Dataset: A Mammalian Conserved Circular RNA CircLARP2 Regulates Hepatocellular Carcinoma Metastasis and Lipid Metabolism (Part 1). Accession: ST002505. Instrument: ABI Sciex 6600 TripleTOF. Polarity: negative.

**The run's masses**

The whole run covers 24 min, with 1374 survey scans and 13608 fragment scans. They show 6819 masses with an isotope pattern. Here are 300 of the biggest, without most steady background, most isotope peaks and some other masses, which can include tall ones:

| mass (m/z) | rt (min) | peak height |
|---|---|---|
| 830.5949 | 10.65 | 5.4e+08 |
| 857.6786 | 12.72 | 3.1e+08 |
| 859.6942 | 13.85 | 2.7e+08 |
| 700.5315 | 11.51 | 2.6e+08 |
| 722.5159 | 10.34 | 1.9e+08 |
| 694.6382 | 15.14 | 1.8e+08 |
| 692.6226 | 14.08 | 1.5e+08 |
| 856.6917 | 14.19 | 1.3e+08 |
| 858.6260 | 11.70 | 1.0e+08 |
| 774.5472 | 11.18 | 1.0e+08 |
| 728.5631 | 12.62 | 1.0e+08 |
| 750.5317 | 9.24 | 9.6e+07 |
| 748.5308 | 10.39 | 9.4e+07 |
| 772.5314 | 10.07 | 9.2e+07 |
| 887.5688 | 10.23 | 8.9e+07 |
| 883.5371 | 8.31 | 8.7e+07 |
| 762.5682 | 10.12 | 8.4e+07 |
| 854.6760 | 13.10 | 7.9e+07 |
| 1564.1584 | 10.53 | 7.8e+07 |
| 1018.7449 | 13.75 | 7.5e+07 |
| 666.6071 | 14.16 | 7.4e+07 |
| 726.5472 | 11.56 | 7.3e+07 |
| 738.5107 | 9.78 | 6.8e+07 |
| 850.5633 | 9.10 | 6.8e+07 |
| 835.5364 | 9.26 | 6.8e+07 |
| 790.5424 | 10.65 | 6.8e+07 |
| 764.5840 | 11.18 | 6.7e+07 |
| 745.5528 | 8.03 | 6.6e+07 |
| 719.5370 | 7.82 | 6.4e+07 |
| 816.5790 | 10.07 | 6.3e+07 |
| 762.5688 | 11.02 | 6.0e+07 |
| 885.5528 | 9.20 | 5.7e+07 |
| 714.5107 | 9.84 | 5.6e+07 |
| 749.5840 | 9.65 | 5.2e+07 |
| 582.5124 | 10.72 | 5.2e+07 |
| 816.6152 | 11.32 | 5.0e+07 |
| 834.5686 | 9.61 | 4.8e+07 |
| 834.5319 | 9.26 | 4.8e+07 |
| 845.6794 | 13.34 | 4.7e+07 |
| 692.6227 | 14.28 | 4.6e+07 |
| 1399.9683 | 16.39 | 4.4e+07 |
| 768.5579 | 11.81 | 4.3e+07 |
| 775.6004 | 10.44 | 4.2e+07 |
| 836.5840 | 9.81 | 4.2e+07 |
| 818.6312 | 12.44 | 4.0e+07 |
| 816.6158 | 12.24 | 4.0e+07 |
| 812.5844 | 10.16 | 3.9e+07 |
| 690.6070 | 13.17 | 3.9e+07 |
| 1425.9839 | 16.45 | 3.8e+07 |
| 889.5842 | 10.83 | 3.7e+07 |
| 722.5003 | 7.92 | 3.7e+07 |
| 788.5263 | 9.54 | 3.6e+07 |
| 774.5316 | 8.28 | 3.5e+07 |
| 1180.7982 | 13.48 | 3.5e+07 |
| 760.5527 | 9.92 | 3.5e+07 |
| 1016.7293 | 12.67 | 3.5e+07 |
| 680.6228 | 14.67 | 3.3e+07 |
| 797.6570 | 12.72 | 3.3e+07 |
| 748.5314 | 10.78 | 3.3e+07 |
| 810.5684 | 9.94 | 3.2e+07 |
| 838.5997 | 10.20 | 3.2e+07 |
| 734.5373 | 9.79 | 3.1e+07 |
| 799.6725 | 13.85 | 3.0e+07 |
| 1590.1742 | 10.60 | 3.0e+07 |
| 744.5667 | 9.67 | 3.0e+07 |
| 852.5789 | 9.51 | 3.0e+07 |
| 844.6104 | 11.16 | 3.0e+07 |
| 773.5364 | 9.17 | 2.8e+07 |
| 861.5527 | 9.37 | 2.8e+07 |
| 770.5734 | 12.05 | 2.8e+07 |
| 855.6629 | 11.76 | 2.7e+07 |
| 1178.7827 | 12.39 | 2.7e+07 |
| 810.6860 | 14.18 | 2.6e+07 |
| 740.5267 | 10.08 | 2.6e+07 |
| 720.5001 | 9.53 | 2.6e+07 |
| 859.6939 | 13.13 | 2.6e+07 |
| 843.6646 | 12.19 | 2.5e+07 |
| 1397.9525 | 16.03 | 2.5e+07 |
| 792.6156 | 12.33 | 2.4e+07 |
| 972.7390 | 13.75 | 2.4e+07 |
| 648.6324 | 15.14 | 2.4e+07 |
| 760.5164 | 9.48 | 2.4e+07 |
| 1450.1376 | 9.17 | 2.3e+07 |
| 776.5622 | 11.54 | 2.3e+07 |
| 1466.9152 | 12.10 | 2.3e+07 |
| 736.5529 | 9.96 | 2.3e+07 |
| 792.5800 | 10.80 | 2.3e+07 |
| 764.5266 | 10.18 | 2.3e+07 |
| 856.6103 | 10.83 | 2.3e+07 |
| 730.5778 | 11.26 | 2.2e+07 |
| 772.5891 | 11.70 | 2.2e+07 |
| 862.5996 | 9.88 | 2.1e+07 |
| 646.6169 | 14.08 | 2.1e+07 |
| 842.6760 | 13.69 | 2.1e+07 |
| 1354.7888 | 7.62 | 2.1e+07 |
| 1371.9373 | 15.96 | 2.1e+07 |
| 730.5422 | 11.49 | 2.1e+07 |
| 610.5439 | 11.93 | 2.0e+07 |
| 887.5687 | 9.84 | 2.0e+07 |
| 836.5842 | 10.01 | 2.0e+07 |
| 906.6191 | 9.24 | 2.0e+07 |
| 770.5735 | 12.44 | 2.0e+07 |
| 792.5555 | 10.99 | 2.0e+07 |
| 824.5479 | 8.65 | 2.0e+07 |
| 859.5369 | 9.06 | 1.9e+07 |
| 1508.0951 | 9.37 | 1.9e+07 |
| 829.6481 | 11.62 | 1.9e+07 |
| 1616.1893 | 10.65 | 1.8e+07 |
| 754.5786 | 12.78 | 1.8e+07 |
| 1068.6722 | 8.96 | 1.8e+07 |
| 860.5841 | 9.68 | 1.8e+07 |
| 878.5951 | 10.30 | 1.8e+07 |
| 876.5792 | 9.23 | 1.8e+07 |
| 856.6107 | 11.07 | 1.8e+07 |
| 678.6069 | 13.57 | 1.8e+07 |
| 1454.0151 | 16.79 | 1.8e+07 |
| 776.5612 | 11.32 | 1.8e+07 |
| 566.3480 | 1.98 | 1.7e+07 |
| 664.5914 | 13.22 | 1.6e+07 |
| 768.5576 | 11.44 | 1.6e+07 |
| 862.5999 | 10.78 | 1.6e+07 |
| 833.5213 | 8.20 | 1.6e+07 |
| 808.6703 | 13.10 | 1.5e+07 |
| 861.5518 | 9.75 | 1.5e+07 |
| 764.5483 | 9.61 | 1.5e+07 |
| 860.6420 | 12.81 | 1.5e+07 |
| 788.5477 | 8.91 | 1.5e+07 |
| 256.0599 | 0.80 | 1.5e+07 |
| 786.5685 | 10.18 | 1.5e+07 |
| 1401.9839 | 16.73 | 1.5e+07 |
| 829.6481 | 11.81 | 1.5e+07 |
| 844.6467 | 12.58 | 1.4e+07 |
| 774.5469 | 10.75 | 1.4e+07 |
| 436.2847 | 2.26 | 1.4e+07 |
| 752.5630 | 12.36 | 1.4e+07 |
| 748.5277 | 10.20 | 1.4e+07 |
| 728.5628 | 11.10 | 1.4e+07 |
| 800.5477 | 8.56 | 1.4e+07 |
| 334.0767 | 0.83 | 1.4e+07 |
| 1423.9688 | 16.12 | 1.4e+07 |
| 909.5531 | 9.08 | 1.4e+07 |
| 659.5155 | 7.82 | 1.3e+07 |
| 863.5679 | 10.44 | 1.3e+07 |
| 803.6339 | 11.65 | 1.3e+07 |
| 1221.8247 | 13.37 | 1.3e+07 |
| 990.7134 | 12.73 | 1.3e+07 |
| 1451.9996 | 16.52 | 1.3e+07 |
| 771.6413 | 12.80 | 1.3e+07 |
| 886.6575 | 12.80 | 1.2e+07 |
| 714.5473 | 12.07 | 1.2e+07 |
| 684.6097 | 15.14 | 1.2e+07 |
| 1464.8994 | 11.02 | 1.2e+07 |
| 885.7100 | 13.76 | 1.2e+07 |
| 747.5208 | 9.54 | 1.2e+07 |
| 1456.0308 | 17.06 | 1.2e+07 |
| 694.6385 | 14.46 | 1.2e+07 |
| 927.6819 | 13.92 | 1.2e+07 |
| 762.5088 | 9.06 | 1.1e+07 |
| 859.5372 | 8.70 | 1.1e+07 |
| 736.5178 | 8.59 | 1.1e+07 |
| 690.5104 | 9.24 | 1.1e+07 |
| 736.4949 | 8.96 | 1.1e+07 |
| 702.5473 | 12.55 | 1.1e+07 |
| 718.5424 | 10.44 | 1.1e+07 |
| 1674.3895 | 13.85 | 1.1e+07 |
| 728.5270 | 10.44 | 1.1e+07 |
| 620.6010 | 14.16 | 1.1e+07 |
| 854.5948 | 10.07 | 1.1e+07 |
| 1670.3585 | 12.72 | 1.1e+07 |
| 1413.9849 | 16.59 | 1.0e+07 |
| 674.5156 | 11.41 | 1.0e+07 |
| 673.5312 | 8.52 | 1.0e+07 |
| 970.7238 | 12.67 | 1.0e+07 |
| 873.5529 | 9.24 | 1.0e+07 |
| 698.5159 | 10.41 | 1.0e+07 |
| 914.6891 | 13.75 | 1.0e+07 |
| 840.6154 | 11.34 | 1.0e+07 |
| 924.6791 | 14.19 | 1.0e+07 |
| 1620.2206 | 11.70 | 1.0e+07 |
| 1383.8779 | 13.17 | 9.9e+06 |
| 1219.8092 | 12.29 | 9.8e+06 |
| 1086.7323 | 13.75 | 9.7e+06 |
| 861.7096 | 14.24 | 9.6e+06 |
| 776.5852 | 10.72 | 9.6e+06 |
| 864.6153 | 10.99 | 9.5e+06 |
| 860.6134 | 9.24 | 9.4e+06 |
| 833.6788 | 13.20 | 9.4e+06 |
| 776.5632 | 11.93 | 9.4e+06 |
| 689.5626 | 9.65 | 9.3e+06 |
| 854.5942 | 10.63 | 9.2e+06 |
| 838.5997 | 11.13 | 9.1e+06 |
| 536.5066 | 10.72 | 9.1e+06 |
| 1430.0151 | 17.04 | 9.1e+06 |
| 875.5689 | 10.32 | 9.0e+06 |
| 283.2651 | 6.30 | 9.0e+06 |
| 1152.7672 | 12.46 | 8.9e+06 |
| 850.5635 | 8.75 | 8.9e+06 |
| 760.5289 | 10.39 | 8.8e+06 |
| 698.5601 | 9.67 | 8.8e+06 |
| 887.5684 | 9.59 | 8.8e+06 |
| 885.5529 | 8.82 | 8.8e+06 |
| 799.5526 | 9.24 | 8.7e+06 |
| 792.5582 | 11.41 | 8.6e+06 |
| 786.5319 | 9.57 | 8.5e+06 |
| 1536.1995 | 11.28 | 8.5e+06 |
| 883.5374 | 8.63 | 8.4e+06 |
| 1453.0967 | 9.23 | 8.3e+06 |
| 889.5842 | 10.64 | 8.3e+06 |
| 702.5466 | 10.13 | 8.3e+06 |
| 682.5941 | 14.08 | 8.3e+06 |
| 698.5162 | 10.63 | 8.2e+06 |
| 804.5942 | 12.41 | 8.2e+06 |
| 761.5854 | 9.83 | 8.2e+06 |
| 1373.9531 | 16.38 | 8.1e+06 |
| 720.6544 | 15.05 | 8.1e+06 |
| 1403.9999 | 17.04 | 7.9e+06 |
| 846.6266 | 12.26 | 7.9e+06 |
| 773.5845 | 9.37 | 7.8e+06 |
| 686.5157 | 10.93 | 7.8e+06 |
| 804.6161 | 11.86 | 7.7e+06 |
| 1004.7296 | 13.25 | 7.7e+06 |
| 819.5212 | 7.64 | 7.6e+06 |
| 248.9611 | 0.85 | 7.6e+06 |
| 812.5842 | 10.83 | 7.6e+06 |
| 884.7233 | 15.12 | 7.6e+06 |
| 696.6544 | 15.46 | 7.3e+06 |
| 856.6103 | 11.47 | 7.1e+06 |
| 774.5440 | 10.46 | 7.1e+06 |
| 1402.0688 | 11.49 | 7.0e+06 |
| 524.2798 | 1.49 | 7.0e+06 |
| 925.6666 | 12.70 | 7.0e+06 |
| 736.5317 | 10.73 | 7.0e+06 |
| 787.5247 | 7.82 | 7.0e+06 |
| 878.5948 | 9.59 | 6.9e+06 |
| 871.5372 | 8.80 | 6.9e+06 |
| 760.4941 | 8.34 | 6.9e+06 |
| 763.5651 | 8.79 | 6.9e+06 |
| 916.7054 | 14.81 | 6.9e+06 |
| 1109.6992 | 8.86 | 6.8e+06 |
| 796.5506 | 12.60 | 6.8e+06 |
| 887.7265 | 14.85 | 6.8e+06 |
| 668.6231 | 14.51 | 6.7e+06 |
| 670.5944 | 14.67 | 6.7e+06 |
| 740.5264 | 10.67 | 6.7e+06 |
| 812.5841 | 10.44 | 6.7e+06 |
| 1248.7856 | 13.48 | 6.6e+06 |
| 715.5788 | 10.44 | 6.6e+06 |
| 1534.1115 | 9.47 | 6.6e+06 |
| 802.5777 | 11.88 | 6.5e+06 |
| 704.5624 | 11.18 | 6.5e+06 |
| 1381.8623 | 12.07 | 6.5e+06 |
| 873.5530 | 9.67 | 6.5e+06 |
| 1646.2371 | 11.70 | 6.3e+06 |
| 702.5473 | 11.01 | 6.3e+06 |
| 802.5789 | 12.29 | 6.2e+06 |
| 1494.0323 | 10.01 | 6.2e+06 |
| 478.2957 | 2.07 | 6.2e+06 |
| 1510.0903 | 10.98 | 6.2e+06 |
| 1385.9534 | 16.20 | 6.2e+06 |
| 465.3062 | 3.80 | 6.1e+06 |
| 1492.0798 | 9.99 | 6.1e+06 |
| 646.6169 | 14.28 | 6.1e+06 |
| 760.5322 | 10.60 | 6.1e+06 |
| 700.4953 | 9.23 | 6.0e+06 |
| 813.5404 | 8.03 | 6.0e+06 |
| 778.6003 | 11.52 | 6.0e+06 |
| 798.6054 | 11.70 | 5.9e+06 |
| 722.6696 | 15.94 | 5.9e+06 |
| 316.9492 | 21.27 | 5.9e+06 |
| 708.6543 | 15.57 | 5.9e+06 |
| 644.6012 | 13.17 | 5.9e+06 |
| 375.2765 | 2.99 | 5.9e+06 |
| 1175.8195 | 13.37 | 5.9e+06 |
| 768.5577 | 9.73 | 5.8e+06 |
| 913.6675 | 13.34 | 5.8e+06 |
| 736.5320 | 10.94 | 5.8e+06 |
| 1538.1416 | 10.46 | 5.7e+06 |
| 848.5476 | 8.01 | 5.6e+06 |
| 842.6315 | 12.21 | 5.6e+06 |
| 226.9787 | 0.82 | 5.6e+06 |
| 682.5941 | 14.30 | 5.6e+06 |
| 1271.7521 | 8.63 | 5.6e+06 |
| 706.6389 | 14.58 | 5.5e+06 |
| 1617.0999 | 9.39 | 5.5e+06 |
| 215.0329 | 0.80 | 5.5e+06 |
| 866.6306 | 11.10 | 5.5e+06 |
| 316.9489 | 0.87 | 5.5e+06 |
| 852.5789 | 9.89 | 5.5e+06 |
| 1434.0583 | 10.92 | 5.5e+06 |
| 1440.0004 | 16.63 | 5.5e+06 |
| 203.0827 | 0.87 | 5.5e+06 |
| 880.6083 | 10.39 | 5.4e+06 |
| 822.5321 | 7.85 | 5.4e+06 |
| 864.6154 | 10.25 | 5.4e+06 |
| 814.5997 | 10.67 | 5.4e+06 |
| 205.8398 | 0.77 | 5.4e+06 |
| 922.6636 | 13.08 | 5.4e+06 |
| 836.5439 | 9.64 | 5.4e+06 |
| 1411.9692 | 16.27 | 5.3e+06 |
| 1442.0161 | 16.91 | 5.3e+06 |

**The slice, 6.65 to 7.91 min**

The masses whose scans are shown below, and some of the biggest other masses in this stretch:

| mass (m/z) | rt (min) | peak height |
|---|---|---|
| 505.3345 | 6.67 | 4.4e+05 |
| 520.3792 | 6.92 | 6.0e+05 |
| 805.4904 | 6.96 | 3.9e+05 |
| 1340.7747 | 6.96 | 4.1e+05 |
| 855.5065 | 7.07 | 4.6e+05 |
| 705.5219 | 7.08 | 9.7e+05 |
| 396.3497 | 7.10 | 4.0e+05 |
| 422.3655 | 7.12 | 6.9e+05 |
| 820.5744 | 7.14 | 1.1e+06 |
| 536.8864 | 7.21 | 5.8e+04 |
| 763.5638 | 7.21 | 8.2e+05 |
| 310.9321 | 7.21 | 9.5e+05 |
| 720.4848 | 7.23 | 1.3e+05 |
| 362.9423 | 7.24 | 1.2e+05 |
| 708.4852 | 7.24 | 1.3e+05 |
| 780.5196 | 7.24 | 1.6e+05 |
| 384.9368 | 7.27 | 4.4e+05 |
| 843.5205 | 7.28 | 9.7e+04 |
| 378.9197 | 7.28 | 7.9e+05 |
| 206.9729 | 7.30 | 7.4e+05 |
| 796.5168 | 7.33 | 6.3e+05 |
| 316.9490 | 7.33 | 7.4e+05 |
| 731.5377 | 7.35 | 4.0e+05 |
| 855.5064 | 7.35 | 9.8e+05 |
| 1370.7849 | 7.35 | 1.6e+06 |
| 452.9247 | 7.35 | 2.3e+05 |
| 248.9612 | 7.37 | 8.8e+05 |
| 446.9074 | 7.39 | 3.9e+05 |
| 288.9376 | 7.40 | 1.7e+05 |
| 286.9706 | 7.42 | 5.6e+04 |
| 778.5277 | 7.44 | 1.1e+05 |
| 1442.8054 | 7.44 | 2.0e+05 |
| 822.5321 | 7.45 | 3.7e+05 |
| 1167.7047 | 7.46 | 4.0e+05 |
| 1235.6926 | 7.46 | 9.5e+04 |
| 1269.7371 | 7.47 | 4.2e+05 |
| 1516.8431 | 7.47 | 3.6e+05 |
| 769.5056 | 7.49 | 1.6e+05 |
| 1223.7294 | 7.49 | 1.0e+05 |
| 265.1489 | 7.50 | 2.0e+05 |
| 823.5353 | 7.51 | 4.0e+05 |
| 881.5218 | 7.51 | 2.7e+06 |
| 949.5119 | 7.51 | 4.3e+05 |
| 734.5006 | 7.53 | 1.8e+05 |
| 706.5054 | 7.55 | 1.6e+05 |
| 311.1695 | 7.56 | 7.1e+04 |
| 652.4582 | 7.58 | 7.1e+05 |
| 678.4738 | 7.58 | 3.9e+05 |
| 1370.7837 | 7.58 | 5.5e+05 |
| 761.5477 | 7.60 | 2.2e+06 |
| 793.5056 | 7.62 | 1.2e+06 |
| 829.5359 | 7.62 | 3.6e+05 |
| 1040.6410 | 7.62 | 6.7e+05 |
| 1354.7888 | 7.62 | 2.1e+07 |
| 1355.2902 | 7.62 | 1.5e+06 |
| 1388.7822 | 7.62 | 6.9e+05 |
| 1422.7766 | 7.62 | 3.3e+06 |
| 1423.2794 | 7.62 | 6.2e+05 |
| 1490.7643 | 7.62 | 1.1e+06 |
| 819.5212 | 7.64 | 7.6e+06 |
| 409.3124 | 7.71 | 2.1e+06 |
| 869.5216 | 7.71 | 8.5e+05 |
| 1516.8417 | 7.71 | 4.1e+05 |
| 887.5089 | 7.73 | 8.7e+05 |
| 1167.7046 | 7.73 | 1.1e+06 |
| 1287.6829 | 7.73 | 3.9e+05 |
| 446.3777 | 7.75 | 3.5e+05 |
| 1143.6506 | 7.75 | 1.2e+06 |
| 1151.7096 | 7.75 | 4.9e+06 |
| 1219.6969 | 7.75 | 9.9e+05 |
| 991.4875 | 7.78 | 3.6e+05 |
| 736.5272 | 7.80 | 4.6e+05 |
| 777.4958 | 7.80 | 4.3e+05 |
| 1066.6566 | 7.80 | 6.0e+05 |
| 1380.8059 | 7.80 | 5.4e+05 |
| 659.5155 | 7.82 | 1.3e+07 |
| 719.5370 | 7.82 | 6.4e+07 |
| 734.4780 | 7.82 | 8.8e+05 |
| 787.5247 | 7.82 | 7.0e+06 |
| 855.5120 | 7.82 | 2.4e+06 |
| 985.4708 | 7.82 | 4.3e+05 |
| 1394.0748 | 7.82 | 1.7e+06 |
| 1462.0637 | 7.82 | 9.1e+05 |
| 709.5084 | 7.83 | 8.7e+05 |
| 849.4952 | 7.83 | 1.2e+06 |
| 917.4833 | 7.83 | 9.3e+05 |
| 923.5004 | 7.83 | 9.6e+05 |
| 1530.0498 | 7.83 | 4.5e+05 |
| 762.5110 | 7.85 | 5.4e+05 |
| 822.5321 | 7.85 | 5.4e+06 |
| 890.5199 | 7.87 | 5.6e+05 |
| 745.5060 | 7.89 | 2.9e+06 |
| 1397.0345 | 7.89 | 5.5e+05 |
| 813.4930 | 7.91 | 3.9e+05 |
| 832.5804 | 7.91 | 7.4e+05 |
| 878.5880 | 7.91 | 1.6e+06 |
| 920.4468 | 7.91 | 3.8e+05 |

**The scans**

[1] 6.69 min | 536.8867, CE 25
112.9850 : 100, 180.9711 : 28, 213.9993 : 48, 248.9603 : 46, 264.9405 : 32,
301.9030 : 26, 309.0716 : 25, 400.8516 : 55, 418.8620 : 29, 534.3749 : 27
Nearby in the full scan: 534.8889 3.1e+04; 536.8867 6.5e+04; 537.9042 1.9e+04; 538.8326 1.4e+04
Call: Likely inorganic or metal-containing ion.

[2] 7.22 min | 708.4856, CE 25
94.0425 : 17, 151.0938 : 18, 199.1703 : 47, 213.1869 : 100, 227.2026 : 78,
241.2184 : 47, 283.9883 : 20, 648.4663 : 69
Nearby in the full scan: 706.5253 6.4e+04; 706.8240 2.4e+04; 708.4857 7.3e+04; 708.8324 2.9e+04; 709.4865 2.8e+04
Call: Lipid: PC 27:0 (C35H70NO8P, [M+HCOO]-).
Peaks:
  m/z 199.1703 C12H23O2-
  m/z 213.1869 C13H25O2-
  m/z 227.2026 C14H27O2-
  m/z 241.2184 C15H29O2-

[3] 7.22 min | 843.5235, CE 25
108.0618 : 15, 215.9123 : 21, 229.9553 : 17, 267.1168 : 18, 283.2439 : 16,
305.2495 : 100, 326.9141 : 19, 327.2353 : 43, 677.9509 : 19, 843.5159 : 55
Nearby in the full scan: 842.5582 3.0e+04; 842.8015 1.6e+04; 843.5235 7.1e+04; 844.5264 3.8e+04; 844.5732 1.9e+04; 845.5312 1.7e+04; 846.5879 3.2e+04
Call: C48H76O10P-; most likely C48H77O10P as [M-H]-. No structure assigned.
Peaks:
  m/z 267.1168 C14H20O3P-
  m/z 283.2439 C21H31-
  m/z 305.2495 C20H33O2-
  m/z 843.5159 C48H76O10P- precursor

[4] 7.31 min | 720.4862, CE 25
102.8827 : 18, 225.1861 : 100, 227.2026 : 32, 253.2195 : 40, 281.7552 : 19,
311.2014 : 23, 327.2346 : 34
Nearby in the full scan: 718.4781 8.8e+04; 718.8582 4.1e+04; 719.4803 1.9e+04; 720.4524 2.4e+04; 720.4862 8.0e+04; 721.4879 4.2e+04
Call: A weak lead: PC 28:1, C36H70NO8P, [M+HCOO]-.
Peaks:
  m/z 225.1861 C14H25O2-
  m/z 227.2026 C14H27O2-
  m/z 327.2346 C22H31O2-

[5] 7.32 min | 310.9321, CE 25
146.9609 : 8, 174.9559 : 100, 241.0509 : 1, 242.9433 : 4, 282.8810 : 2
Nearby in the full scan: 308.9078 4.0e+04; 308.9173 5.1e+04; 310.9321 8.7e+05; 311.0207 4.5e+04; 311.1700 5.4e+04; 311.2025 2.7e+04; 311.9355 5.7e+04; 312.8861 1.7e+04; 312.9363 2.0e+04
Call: Likely inorganic or metal-containing ion.

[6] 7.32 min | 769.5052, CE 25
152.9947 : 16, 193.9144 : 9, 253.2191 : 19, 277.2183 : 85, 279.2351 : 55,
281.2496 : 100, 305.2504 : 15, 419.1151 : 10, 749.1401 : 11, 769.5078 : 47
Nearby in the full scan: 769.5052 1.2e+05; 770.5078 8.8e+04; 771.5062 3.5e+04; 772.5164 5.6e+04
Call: C42H74O10P-; most likely C42H75O10P as [M-H]-. No structure assigned. Class: Glycerophospholipids.
Peaks:
  m/z 253.2191 C16H29O2-
  m/z 277.2183 C18H29O2-
  m/z 281.2496 C18H33O2-
  m/z 305.2504 C20H33O2-
  m/z 769.5078 C42H74O10P- precursor

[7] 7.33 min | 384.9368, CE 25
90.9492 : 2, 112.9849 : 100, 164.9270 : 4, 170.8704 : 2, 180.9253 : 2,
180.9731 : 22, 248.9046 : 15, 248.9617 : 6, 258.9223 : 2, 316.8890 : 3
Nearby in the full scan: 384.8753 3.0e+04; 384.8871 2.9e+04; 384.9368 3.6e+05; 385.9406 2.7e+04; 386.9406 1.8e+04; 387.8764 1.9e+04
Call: Likely inorganic or metal-containing ion.

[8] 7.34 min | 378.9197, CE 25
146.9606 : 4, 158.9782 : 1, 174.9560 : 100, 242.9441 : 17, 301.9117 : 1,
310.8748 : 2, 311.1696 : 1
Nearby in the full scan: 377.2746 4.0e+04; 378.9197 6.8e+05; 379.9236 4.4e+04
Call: Likely inorganic or metal-containing ion.

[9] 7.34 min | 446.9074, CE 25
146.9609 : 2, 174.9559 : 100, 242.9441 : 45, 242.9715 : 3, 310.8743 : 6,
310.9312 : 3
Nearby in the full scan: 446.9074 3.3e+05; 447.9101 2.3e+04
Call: Likely inorganic or metal-containing ion.

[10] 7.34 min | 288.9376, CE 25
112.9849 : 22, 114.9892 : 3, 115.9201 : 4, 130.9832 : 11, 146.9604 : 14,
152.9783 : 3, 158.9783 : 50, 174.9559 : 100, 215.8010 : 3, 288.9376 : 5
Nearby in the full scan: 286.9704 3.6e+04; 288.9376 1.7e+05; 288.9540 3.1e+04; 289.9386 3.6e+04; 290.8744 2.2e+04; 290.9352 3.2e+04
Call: Likely inorganic or metal-containing ion.

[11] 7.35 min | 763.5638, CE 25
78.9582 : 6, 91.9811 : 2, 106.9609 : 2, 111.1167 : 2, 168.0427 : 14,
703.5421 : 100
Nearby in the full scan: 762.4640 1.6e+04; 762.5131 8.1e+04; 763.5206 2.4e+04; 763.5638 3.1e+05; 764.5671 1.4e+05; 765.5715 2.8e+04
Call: C40H80N2O9P-; most likely C39H79N2O7P as [M+HCOO]-. No structure assigned.
Peaks:
  m/z 168.0427 C4H11NO4P-
  m/z 703.5421 C38H76N2O7P-

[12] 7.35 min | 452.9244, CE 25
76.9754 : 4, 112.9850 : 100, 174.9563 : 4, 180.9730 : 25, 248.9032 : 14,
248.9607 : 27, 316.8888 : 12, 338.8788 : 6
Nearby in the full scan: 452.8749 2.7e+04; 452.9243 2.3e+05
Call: Likely inorganic or metal-containing ion.

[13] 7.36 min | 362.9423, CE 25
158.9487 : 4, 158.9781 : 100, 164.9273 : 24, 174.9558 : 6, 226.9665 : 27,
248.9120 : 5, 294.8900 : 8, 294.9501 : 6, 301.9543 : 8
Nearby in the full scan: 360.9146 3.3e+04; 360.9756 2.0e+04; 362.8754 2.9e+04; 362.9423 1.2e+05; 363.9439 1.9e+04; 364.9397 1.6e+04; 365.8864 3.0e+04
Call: Likely inorganic or metal-containing ion.

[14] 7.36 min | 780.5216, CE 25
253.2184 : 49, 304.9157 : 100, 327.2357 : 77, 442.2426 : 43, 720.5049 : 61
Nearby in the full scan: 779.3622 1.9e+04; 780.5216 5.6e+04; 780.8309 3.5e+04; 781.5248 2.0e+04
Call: Ion formula probably C43H75NO9P-.

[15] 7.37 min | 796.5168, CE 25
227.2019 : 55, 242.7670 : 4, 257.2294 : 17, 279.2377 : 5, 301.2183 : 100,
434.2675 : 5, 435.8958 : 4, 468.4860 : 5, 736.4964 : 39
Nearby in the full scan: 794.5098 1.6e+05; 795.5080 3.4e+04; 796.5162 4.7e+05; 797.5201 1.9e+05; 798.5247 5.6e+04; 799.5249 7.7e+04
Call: Fragments are those of a phosphatidylcholine. Mass fits PC 14:0_20:5, C42H74NO8P, as [M+HCOO]-.
Peaks:
  m/z 227.2019 C14H27O2-
  m/z 301.2183 C20H29O2-
  m/z 736.4964 C41H71NO8P-

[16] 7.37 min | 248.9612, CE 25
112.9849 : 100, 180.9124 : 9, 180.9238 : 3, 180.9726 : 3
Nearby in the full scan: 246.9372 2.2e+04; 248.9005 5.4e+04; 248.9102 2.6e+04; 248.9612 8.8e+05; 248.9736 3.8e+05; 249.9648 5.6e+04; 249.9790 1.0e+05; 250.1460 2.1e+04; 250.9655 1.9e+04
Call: Ion formula probably C10H2O6P-. May be an in-source fragment. Much of the strong signal is not assigned to this ion.

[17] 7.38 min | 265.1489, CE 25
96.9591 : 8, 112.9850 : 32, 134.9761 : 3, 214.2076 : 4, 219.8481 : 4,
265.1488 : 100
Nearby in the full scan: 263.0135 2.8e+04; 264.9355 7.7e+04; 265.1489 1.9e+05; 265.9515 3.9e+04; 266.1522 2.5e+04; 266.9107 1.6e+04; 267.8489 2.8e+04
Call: Ion formula probably C12H25O4S-.

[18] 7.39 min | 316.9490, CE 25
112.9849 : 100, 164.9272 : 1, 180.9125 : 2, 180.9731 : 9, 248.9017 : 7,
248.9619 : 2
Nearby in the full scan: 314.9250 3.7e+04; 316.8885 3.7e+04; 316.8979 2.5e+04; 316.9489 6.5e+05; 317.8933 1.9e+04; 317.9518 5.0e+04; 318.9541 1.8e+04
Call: Likely inorganic or metal-containing ion.

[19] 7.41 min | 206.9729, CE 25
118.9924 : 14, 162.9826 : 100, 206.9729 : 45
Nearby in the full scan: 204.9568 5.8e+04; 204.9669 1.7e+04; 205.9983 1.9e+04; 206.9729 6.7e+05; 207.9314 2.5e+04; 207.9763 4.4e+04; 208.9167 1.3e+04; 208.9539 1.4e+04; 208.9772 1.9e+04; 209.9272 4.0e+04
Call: Likely inorganic or metal-containing ion. This scan alone may not settle the call.

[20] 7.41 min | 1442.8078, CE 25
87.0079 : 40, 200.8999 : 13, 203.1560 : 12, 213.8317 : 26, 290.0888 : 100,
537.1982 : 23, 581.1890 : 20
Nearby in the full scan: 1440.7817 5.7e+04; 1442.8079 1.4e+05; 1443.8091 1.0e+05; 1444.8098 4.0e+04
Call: Ion formula probably C68H120N3O29-.
Possible structures for C68H121N3O29 [M-H]- (probability):
  GD3 d18:1/16:0, CCCCCCCCCCCCCC=CC(O)C(COC1OC(CO)C(OC2OC(CO)C(O)C(OC3(C(=O)O)CC(O)C(NC(C)=O)C(C(O)C(CO)OC4(C(=O)O)CC(O)C(NC(C)=O)C(C(O)C(O)CO)O4)O3)C2O)C(O)C1O)NC(=O)CCCCCCCCCCCCCCC (0.22)
  GD3 d18:0/16:1, CCCCCCC=CCCCCCCCC(=O)NC(COC1OC(CO)C(OC2OC(CO)C(O)C(OC3(C(=O)O)CC(O)C(NC(C)=O)C(C(O)C(CO)OC4(C(=O)O)CC(O)C(NC(C)=O)C(C(O)C(O)CO)O4)O3)C2O)C(O)C1O)C(O)CCCCCCCCCCCCCCC (0.04)
  GD3 d20:1/14:0, CCCCCCCCCCCCCCCC=CC(O)C(COC1OC(CO)C(OC2OC(CO)C(O)C(OC3(C(=O)O)CC(O)C(NC(C)=O)C(C(O)C(CO)OC4(C(=O)O)CC(O)C(NC(C)=O)C(C(O)C(O)CO)O4)O3)C2O)C(O)C1O)NC(=O)CCCCCCCCCCCCC (0.04)
  GD3 d20:0/14:1, CCCCC=CCCCCCCCC(=O)NC(COC1OC(CO)C(OC2OC(CO)C(O)C(OC3(C(=O)O)CC(O)C(NC(C)=O)C(C(O)C(CO)OC4(C(=O)O)CC(O)C(NC(C)=O)C(C(O)C(O)CO)O4)O3)C2O)C(O)C1O)C(O)CCCCCCCCCCCCCCCCC (0.03)
  other (0.67)
Peaks:
  m/z 203.1560 C13H19N2-
  m/z 290.0888 C11H16NO8-

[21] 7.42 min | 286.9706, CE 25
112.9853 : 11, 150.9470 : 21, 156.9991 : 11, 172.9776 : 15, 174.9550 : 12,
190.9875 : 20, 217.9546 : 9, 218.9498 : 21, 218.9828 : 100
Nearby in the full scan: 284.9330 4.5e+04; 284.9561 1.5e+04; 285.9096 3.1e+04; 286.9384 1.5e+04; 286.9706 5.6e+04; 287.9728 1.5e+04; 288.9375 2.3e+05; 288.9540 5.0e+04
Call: Likely inorganic or metal-containing ion.

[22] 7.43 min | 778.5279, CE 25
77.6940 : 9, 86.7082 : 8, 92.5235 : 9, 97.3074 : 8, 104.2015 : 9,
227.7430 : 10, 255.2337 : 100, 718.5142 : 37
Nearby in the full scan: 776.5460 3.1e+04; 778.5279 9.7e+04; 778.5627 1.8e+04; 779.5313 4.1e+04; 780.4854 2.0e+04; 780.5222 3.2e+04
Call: Ion formula probably C40H77NO11P-. This scan alone may not settle the call.
Peaks:
  m/z 255.2337 C16H31O2-

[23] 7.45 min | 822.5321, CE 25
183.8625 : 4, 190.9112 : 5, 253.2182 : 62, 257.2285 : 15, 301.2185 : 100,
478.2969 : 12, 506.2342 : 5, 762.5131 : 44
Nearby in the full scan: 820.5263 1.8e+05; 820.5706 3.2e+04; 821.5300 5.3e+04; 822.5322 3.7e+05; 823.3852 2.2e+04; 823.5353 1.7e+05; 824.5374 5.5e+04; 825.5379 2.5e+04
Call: phosphatidylcholine; PC 16:1_20:5; C44H76NO8P; [M+HCOO]-.
Peaks:
  m/z 253.2182 C16H29O2-
  m/z 257.2285 C19H29-
  m/z 301.2185 C20H29O2-
  m/z 506.2342 C26H37NO7P-

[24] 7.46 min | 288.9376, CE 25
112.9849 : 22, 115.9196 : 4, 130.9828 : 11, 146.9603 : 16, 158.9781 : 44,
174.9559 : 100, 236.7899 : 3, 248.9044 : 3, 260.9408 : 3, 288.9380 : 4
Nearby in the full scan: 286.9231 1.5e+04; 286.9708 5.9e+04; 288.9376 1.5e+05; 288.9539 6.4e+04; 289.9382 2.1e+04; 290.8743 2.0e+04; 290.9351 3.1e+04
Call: Likely inorganic or metal-containing ion.

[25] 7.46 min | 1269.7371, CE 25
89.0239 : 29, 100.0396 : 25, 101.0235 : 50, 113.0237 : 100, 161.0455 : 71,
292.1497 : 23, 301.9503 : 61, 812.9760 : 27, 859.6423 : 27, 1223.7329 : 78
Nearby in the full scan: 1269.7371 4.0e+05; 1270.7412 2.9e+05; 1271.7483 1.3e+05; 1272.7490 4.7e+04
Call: Ion formula probably C61H109N2O25-.

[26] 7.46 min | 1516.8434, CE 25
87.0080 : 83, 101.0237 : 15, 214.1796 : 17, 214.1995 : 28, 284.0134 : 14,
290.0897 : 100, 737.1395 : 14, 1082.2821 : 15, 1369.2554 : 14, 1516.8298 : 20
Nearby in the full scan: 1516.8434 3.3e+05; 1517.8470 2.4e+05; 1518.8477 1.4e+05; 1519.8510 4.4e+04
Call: C71H126N3O31-; most likely C71H127N3O31 as [M-H]-. No structure assigned.
Possible structures (probability):
  GM1 d18:1/16:0, CCCCCCCCCCCCCC=CC(O)C(COC1OC(CO)C(OC2OC(CO)C(OC3OC(CO)C(O)C(OC4OC(CO)C(O)C(O)C4O)C3NC(C)=O)C(OC3(C(=O)O)CC(O)C(NC(C)=O)C(C(O)C(O)CO)O3)C2O)C(O)C1O)NC(=O)CCCCCCCCCCCCCCC as [M-H]- (0.29)
  GM1 d20:0/14:1, CCCCC=CCCCCCCCC(=O)NC(COC1OC(CO)C(OC2OC(CO)C(OC3OC(CO)C(O)C(OC4OC(CO)C(O)C(O)C4O)C3NC(C)=O)C(OC3(C(=O)O)CC(O)C(NC(C)=O)C(C(O)C(O)CO)O3)C2O)C(O)C1O)C(O)CCCCCCCCCCCCCCCCC as [M-H]- (0.06)
  GD3 d18:1/18:0, CCCCCCCCCCCCCC=CC(O)C(COC1OC(CO)C(OC2OC(CO)C(O)C(OC3(C(=O)O)CC(O)C(NC(C)=O)C(C(O)C(CO)OC4(C(=O)O)CC(O)C(NC(C)=O)C(C(O)C(O)CO)O4)O3)C2O)C(O)C1O)NC(=O)CCCCCCCCCCCCCCCCC as [M+HCOO]- (0.06)
  CCCCCCCCCCCCCC=CC(O)C(COC1OC(CO)C(OC2OC(CO)C(O)C(OC3OC(CO)C(O)C(OC4OC(COC5(C(=O)O)CC(O)C(NC(C)=O)C(C(O)C(O)CO)O5)C(O)C(O)C4O)C3NC(C)=O)C2O)C(O)C1O)NC(=O)CCCCCCCCCCCCCCC as [M-H]- (0.04)
  other (0.55)
Peaks:
  m/z 290.0897 C11H16NO8-
  m/z 1516.8298 C71H126N3O31- precursor

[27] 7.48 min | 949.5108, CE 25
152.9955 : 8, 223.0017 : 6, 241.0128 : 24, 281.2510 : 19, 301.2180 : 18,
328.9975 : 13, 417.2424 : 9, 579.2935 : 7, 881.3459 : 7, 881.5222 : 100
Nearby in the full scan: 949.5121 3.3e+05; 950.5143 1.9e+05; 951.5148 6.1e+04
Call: A weak lead: PI 38:6, C47H79O13P, [M-H+HCOONa]-. Another ion of the same compound would help confirm this.
Peaks:
  m/z 301.2180 C20H29O2-
  m/z 579.2935 C25H49NaO11P-
  m/z 881.5222 C47H78O13P-

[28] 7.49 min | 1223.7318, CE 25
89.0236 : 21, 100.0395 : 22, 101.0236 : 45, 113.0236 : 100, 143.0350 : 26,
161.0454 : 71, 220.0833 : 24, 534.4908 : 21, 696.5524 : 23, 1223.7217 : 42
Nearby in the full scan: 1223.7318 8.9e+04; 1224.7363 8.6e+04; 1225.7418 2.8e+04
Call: Elutes with scan 25, which has this ion among its fragments, so it may be a piece formed before the scan. From this scan alone: Ion formula probably C60H107N2O23-.

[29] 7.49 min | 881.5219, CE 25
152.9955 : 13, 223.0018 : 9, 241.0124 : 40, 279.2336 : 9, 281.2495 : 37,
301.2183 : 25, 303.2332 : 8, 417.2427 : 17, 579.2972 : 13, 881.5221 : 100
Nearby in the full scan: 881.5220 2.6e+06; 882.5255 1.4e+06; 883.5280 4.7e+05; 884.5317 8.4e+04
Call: Comes out with scan 27, and the two masses fit one molecule, C47H79O13P, as [M-H+HCOONa]- there and [M-H]- here. phosphatidylinositol; PI 18:1_20:5; C47H79O13P; [M-H]-.
Peaks:
  m/z 152.9955 C3H6O5P-
  m/z 223.0018 C6H8O7P-
  m/z 241.0124 C6H10O8P-
  m/z 279.2336 C18H31O2-
  m/z 281.2495 C18H33O2-
  m/z 301.2183 C20H29O2-
  m/z 303.2332 C20H31O2-
  m/z 417.2427 C21H38O6P-
  m/z 579.2972 C27H48O11P-
  m/z 881.5221 C47H78O13P- precursor

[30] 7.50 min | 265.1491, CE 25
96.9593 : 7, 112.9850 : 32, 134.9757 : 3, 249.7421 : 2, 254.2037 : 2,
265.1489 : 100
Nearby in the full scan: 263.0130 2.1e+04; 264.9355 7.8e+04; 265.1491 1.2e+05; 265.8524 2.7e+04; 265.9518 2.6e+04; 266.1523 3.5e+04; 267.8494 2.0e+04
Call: Ion formula C12H25O4S-; adduct and structure open.

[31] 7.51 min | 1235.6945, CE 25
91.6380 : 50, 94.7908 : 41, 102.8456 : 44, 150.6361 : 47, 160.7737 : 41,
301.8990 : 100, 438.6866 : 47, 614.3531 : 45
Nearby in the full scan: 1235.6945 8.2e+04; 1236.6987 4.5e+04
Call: Ion formula probably C58H104N2NaO24-. Another ion of the same compound would help confirm this. Much of the strong signal is not assigned to this ion.

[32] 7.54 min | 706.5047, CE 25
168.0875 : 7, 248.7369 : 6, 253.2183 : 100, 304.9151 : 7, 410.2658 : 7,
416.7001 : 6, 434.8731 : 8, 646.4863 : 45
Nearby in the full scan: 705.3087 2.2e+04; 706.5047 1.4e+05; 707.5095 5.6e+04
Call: Probably PC O-28:1, C36H72NO7P, as [M+HCOO]-.
Peaks:
  m/z 168.0875 C5H14NO5-
  m/z 253.2183 C16H29O2-

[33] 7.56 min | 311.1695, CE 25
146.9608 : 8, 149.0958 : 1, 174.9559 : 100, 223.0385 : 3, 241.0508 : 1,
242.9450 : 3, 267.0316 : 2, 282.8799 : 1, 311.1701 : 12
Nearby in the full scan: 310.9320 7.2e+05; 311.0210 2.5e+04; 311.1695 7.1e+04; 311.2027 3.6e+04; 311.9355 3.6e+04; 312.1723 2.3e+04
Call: Ion formula probably C17H27O3S-. This spectrum alone may not be enough to confirm it. Much of the strong signal is not assigned to this ion. The spectrum may be mixed.

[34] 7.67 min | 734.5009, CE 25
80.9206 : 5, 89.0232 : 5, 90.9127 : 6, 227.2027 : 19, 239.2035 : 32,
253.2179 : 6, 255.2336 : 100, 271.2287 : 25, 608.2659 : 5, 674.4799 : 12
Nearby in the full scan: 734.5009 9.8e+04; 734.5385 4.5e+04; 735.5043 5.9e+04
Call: The fragments point to phosphatidylcholine: PC 14:0_15:1, C37H72NO8P, [M+HCOO]-. Double-bond positions are not determined.
Peaks:
  m/z 227.2027 C14H27O2-
  m/z 253.2179 C16H29O2-
  m/z 255.2336 C16H31O2-
  m/z 271.2287 C16H31O3-
  m/z 674.4799 C36H69NO8P-

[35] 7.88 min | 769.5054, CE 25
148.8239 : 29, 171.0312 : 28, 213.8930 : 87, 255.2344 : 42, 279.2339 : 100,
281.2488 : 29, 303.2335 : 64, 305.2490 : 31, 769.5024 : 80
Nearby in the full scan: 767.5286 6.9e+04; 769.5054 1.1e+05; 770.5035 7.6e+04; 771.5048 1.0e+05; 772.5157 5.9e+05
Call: Ion formula probably C42H74O10P-. Class: Glycerophospholipids.
Peaks:
  m/z 171.0312 C7H7O5-
  m/z 255.2344 C16H31O2-
  m/z 279.2339 C18H31O2-
  m/z 281.2488 C18H33O2-
  m/z 303.2335 C20H31O2-
  m/z 305.2490 C20H33O2-
  m/z 769.5024 C42H74O10P- precursor

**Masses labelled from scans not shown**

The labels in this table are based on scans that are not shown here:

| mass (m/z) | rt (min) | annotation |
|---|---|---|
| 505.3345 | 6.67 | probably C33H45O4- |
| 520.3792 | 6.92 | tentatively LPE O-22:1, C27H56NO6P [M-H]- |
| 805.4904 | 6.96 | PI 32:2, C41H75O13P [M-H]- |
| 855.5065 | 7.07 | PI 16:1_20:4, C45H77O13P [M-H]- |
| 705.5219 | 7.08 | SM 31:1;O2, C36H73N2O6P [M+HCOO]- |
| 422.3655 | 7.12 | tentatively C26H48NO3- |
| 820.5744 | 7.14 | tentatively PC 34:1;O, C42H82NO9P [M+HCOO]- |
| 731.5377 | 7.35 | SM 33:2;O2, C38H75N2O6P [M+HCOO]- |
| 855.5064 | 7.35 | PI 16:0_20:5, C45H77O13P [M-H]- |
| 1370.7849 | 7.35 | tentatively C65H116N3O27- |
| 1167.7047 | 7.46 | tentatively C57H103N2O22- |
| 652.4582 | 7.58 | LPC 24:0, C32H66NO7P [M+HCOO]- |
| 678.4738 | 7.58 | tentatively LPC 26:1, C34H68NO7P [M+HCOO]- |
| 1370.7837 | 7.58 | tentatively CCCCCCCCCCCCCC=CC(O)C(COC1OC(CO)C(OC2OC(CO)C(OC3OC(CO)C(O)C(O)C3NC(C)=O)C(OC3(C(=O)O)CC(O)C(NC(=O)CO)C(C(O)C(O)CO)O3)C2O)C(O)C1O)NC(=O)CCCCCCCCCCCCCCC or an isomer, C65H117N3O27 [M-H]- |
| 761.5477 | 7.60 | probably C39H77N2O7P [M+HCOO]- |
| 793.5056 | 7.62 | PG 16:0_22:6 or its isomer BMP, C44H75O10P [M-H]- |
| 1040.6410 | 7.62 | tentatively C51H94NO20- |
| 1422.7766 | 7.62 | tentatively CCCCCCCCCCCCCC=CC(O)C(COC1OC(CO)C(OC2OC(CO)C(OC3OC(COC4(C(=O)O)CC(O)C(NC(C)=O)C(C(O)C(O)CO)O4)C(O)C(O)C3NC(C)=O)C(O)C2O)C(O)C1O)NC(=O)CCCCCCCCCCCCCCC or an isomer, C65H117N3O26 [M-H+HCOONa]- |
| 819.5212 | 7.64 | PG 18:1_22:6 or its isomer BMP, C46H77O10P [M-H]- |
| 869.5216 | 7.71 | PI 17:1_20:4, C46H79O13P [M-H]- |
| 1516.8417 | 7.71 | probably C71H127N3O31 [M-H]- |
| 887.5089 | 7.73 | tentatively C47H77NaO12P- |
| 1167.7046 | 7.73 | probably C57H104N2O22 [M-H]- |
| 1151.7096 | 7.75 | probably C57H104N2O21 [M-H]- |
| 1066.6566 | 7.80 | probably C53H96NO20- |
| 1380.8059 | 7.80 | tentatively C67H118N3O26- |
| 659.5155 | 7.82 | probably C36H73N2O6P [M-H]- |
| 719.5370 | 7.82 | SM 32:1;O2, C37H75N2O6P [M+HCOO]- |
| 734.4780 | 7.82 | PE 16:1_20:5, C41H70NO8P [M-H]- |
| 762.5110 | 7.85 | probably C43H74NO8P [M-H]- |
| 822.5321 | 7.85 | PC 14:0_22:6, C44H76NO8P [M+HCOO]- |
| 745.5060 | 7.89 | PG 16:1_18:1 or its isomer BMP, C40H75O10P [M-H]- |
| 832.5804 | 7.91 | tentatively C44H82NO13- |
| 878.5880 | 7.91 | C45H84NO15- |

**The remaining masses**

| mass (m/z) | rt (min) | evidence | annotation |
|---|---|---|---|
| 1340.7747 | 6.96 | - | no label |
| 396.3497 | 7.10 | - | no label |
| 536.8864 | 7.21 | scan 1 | probably an inorganic or metal-containing ion |
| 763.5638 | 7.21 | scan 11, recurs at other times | probably C39H79N2O7P [M+HCOO]- (perhaps background, or a peak's tail) |
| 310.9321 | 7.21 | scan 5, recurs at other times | probably an inorganic or metal-containing ion (perhaps background, or a peak's tail) |
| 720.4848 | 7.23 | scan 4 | tentatively PC 28:1, C36H70NO8P [M+HCOO]- |
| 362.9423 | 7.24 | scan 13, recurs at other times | probably an inorganic or metal-containing ion (perhaps background, or a peak's tail) |
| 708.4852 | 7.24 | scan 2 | PC 27:0, C35H70NO8P [M+HCOO]- |
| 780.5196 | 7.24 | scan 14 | tentatively C43H75NO9P- |
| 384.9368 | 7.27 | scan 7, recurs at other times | probably an inorganic or metal-containing ion (perhaps background, or a peak's tail) |
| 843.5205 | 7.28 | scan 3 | probably C48H77O10P [M-H]- |
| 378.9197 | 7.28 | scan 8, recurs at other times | probably an inorganic or metal-containing ion (perhaps background, or a peak's tail) |
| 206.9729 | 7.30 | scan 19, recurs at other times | probably an inorganic or metal-containing ion (perhaps background, or a peak's tail) |
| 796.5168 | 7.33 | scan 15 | PC 14:0_20:5, C42H74NO8P [M+HCOO]- |
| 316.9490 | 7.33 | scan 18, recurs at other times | probably an inorganic or metal-containing ion (perhaps background, or a peak's tail) |
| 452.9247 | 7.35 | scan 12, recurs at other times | probably an inorganic or metal-containing ion (perhaps background, or a peak's tail) |
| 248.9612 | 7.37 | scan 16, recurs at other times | tentatively C10H2O6P- (the spectrum may be mixed) (perhaps background, or a peak's tail) |
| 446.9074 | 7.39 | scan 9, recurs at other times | probably an inorganic or metal-containing ion (perhaps background, or a peak's tail) |
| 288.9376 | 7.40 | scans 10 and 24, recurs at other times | probably an inorganic or metal-containing ion (perhaps background, or a peak's tail) |
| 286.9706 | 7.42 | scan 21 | probably an inorganic or metal-containing ion |
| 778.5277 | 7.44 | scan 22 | tentatively C40H77NO11P- |
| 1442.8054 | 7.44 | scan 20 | tentatively C68H120N3O29- |
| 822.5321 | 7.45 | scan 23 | PC 16:1_20:5, C44H76NO8P [M+HCOO]- |
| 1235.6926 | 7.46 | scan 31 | tentatively C58H104N2NaO24- (the spectrum may be mixed) |
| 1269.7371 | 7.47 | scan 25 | tentatively C61H109N2O25- |
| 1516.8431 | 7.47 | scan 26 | probably C71H127N3O31 [M-H]- |
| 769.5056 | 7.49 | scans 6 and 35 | probably C42H75O10P [M-H]- |
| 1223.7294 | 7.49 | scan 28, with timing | C60H107N2O23-, probably an in-source fragment of the molecule that gives 1269.7371 (tentatively C61H109N2O25-) |
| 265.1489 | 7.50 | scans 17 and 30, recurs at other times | tentatively C12H25O4S- (perhaps background, or a peak's tail) |
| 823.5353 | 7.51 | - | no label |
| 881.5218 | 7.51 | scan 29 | PI 18:1_20:5, C47H79O13P [M-H]- |
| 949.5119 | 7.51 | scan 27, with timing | probably [M-H+HCOONa]- of the molecule that gives 881.5218 (PI 18:1_20:5) |
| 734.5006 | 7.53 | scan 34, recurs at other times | PC 14:0_15:1, C37H72NO8P [M+HCOO]- (perhaps background, or a peak's tail) |
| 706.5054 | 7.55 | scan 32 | likely PC O-28:1, C36H72NO7P [M+HCOO]- |
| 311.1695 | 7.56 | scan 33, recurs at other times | tentatively C17H27O3S- (the spectrum may be mixed) (perhaps background, or a peak's tail) |
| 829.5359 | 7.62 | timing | probably [M+HCOO+HCOONa]- of the molecule that gives 761.5477 (C39H77N2O7P) |
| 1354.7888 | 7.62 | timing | probably [M-H]- of the molecule that gives 1422.7766 (C65H117N3O26) |
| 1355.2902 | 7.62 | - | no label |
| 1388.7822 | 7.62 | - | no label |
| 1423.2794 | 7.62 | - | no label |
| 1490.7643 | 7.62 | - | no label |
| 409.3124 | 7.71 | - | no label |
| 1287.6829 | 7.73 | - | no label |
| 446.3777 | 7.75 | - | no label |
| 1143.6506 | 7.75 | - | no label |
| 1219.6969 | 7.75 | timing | probably [M-H+HCOONa]- of the molecule that gives 1151.7096 (C57H104N2O21) |
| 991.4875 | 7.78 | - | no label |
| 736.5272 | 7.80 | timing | probably [M+NO3]- of the molecule that gives 719.5370 (SM 32:1;O2) |
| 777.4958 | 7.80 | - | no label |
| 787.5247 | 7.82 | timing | probably [M+HCOO+HCOONa]- of the molecule that gives 719.5370 (SM 32:1;O2) |
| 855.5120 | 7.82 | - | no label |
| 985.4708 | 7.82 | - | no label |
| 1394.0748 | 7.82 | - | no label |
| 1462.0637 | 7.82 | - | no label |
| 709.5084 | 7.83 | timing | probably [M+Cl]- of the molecule that gives 719.5370 (SM 32:1;O2) |
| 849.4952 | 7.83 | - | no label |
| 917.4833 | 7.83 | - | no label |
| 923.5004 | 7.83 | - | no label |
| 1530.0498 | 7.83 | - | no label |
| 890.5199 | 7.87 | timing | probably [M+HCOO+HCOONa]- of the molecule that gives 822.5321 (PC 14:0_22:6) |
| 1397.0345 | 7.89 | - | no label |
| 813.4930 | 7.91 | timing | probably [M-H+HCOONa]- of the molecule that gives 745.5060 (PG 16:1_18:1 or its isomer BMP) |
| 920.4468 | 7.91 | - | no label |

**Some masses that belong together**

- At 7.51 min, 2 masses probably come from one molecule, PI 18:1_20:5 (C47H79O13P): 881.5218 [M-H]- and 949.5119 [M-H+HCOONa]-.
- At 7.60 min, 2 masses probably come from one molecule, C39H77N2O7P: 761.5477 [M+HCOO]- and 829.5359 [M+HCOO+HCOONa]-.
- At 7.62 min, 2 masses probably come from one molecule, tentatively CCCCCCCCCCCCCC=CC(O)C(COC1OC(CO)C(OC2OC(CO)C(OC3OC(COC4(C(=O)O)CC(O)C(NC(C)=O)C(C(O)C(O)CO)O4)C(O)C(O)C3NC(C)=O)C(O)C2O)C(O)C1O)NC(=O)CCCCCCCCCCCCCCC or an isomer (C65H117N3O26): 1422.7766 [M-H+HCOONa]- and 1354.7888 [M-H]-.
- At 7.75 min, 2 masses probably come from one molecule, C57H104N2O21: 1151.7096 [M-H]- and 1219.6969 [M-H+HCOONa]-.
- At 7.82 min, 4 masses probably come from one molecule, SM 32:1;O2 (C37H75N2O6P): 719.5370 [M+HCOO]-, 709.5084 [M+Cl]-, 736.5272 [M+NO3]- and 787.5247 [M+HCOO+HCOONa]-.
- At 7.85 min, 2 masses probably come from one molecule, PC 14:0_22:6 (C44H76NO8P): 822.5321 [M+HCOO]- and 890.5199 [M+HCOO+HCOONa]-.
- At 7.89 min, 2 masses probably come from one molecule, PG 16:1_18:1 or its isomer BMP (C40H75O10P): 745.5060 [M-H]- and 813.4930 [M-H+HCOONa]-.